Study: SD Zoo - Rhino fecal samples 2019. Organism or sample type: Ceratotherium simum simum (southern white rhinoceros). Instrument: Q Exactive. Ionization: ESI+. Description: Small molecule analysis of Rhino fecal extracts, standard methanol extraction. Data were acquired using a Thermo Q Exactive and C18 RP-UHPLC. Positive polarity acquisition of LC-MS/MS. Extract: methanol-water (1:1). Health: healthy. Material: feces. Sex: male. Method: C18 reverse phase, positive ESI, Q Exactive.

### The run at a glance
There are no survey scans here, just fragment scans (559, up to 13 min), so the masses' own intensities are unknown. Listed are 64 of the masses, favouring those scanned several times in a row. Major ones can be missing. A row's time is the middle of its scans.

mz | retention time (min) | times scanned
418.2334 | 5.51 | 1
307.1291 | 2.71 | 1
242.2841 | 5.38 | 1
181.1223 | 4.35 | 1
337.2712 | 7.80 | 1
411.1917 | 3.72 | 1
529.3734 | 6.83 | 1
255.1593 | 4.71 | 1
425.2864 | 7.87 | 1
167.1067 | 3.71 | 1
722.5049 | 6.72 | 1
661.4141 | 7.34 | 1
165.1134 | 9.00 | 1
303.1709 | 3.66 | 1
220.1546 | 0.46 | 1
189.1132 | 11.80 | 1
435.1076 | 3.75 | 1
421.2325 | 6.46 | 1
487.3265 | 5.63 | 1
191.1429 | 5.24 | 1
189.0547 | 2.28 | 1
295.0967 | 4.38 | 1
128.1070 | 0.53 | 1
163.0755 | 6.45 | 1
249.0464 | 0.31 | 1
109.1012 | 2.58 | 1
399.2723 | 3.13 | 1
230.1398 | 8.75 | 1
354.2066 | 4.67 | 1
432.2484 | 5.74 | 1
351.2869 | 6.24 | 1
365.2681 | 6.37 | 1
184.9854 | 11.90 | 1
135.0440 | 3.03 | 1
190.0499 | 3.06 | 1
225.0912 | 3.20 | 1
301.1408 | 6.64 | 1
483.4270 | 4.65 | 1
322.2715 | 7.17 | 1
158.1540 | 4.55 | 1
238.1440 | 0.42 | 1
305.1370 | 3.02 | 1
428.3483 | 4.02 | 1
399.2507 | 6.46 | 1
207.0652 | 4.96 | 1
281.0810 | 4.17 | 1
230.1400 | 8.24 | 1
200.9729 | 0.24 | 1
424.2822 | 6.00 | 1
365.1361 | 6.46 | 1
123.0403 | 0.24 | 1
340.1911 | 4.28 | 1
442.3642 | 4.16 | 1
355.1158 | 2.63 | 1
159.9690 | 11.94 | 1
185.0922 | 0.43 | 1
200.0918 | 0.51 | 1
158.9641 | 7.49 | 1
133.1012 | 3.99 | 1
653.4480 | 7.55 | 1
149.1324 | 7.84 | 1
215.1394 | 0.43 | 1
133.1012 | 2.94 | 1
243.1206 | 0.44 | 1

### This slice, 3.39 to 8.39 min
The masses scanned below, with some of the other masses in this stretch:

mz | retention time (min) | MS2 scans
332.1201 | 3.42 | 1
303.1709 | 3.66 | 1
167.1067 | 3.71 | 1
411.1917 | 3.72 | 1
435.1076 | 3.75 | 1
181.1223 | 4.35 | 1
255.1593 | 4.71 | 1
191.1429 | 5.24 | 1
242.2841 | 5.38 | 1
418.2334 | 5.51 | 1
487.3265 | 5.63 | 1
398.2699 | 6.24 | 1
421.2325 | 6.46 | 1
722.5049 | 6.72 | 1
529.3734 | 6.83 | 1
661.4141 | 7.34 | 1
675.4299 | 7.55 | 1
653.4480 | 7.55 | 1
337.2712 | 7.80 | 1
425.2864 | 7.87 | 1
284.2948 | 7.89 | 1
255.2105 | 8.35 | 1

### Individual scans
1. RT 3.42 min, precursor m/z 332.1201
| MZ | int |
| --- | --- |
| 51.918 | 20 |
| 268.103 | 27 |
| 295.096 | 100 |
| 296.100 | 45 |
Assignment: Best ion formula, uncertain: C18H19O6+. What was isolated is the M+1 isotope of that ion. Confidence 0.58.

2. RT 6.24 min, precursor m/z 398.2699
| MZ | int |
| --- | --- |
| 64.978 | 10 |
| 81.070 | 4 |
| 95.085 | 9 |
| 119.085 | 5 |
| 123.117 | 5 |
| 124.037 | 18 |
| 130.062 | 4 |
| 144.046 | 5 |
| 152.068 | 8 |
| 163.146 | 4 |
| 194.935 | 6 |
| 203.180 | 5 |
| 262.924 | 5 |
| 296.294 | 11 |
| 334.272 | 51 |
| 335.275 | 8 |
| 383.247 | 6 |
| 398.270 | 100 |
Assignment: Ion C20H41NNaO3S+, likely [M+Na]+ of C20H41NO3S; structure open. This ion alone may not settle the call. Confidence 0.80.
Assigned peaks:
398.270 C20H41NNaO3S+ precursor
334.272 C19H37NNaO2+
203.180 C15H23+
152.068 C6H11NNaO2+
144.046 C4H11NNaOS+
124.037 C4H7NNaO2+
123.117 C9H15+
95.085 C7H11+
81.070 C6H9+

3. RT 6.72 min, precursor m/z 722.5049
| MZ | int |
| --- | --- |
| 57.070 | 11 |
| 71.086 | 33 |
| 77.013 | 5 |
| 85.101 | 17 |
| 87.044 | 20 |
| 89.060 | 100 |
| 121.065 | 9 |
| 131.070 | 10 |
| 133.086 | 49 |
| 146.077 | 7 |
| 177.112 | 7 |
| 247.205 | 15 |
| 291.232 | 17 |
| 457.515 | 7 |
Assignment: Tentatively CCCCCCCCCc1ccc(OCCOCCOCCOCCOCCOCCOCCOCCOCCOCCOCCO)cc1 or a related isomer (C37H68O12, [M+NH4]+). Confidence 0.52. Likely class: Phenol ethers.
Assigned peaks:
291.232 C19H31O2+
247.205 C17H27O+
177.112 C8H17O4+
133.086 C6H13O3+
131.070 C6H11O3+
121.065 C8H9O+
89.060 C4H9O2+
87.044 C4H7O2+
85.101 C6H13+
71.086 C5H11+
57.070 C4H9+
Ranked candidates for C37H68O12 [M+NH4]+:
0.37 CCCCCCCCCc1ccc(OCCOCCOCCOCCOCCOCCOCCOCCOCCOCCOCCO)cc1
0.11 CCCCCCC(C)(C)c1ccc(OCCOCCOCCOCCOCCOCCOCCOCCOCCOCCOCCO)cc1
0.06 CCC(C)CCC(CC)c1ccc(OCCOCCOCCOCCOCCOCCOCCOCCOCCOCCOCCO)cc1
0.46 none of these

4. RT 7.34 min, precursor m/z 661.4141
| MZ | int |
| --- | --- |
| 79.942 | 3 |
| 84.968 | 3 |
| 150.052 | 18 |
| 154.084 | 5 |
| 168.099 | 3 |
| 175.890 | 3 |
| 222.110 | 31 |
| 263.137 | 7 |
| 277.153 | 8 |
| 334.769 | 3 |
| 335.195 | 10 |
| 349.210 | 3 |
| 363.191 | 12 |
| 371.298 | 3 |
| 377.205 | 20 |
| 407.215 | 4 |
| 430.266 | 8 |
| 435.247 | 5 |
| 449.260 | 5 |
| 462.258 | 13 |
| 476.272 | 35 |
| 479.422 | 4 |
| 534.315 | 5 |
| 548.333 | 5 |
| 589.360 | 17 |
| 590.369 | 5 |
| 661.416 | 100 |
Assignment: Ion C33H58N4NaO8+, likely [M+Na]+ of C33H58N4O8; structure open. Confidence 0.87. Likely class: Peptidomimetics.
Assigned peaks:
661.416 C33H58N4NaO8+ precursor
548.333 C29H46N3O7+
534.315 C26H45N3NaO7+
476.272 C23H39N3NaO6+
462.258 C22H37N3NaO6+
407.215 C19H32N2NaO6+
377.205 C18H30N2NaO5+
349.210 C17H30N2NaO4+
335.195 C16H28N2NaO4+
277.153 C13H22N2NaO3+
263.137 C12H20N2NaO3+
222.110 C10H17NNaO3+
154.084 C6H13NNaO2+
150.052 C6H9NNaO2+
Ranked candidates for C33H58N4O8 [M+Na]+:
0.16 Sporidesmolide-I, CC(C)CC1N=C(O)C(C(C)C)N=C(O)C(C(C)C)OC(=O)C(CC(C)C)N(C)C(=O)C(C(C)C)N=C(O)C(C(C)C)OC1=O
0.14 CC(C)CC1NC(=O)C(C(C)C)NC(=O)CC(C)COC(=O)C(CC(C)C)N(C)C(=O)C(C(C)C)NC(=O)C(C(C)C)OC1=O
0.70 none of these

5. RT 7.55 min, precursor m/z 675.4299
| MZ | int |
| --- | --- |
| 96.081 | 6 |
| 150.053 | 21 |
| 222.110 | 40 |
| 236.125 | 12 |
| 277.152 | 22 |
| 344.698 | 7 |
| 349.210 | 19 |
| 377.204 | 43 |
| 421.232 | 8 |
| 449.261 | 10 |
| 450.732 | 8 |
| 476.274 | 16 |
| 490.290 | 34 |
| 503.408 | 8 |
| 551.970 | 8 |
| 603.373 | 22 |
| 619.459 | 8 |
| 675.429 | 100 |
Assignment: Best ion formula, uncertain: C34H60N4NaO8+. Confidence 0.51.
Assigned peaks:
675.429 C34H60N4NaO8+ precursor
603.373 C30H52N4NaO7+
490.290 C24H41N3NaO6+
476.274 C23H39N3NaO6+
449.261 C19H37N4O8+
421.232 C20H34N2NaO6+
349.210 C17H30N2NaO4+
277.152 C13H22N2NaO3+
236.125 C11H19NNaO3+
222.110 C10H17NNaO3+
150.053 C6H9NNaO2+
96.081 C6H10N+

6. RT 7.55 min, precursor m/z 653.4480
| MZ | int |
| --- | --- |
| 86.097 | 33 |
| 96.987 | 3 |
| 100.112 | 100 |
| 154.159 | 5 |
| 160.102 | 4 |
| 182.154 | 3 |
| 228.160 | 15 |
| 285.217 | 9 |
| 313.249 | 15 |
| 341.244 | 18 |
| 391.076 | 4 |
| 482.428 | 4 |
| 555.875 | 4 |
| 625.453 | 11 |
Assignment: Tentatively Sporidesmolide II, CCC(C)C1N=C(O)C(C(C)C)OC(=O)C(CC(C)C)N(C)C(=O)C(C(C)C)N=C(O)C(C(C)C)OC(=O)C(CC(C)C)N=C1O or a related isomer (C34H60N4O8, [M+H]+). Confidence 0.61. Likely class: Peptidomimetics.
Assigned peaks:
625.453 C33H61N4O7+
341.244 C18H33N2O4+
313.249 C17H33N2O3+
285.217 C15H29N2O3+
228.160 C12H22NO3+
154.159 C10H20N+
100.112 C6H14N+
86.097 C5H12N+

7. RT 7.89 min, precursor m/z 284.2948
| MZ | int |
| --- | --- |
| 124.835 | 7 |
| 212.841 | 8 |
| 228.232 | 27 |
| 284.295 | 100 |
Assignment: Ion C18H38NO+, likely [M+H]+ of C18H37NO; structure open. Confidence 0.87.
Assigned peaks:
284.295 C18H38NO+ precursor
228.232 C14H30NO+

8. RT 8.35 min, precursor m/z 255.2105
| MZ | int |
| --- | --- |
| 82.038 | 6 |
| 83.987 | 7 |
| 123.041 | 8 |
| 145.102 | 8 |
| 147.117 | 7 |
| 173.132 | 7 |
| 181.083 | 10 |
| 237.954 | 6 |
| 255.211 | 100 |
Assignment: Composition C19H27+; not identified further. This scan alone may not settle the call.

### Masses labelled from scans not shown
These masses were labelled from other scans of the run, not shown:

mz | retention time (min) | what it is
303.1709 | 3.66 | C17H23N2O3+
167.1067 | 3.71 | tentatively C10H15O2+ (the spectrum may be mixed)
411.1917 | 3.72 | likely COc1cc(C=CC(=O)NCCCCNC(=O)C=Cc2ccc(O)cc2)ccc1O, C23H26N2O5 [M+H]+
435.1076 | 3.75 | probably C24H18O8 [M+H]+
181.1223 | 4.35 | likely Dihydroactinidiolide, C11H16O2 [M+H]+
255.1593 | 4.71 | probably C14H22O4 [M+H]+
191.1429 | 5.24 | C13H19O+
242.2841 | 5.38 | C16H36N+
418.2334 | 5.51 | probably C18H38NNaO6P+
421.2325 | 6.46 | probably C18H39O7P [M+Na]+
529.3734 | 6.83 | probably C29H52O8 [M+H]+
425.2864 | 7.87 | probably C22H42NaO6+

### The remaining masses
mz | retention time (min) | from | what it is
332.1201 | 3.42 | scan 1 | perhaps an isotope peak of C18H19O6+
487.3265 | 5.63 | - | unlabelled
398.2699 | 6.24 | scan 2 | probably C20H41NO3S [M+Na]+
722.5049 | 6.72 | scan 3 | tentatively CCCCCCCCCc1ccc(OCCOCCOCCOCCOCCOCCOCCOCCOCCOCCOCCO)cc1 or an isomer, C37H68O12 [M+NH4]+, usually a lab contaminant
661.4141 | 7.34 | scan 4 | probably C33H58N4O8 [M+Na]+
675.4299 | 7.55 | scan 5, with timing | probably [M+Na]+ of the molecule that gives 653.4480 (tentatively Sporidesmolide II or an isomer)
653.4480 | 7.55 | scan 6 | tentatively Sporidesmolide II or an isomer, C34H60N4O8 [M+H]+
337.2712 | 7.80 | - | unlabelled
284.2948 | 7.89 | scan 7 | probably C18H37NO [M+H]+
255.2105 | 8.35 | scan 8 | probably C19H27+

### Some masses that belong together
- At 7.55 min, 2 masses probably come from one molecule, tentatively Sporidesmolide II or an isomer (C34H60N4O8): 653.4480 [M+H]+ and 675.4299 [M+Na]+.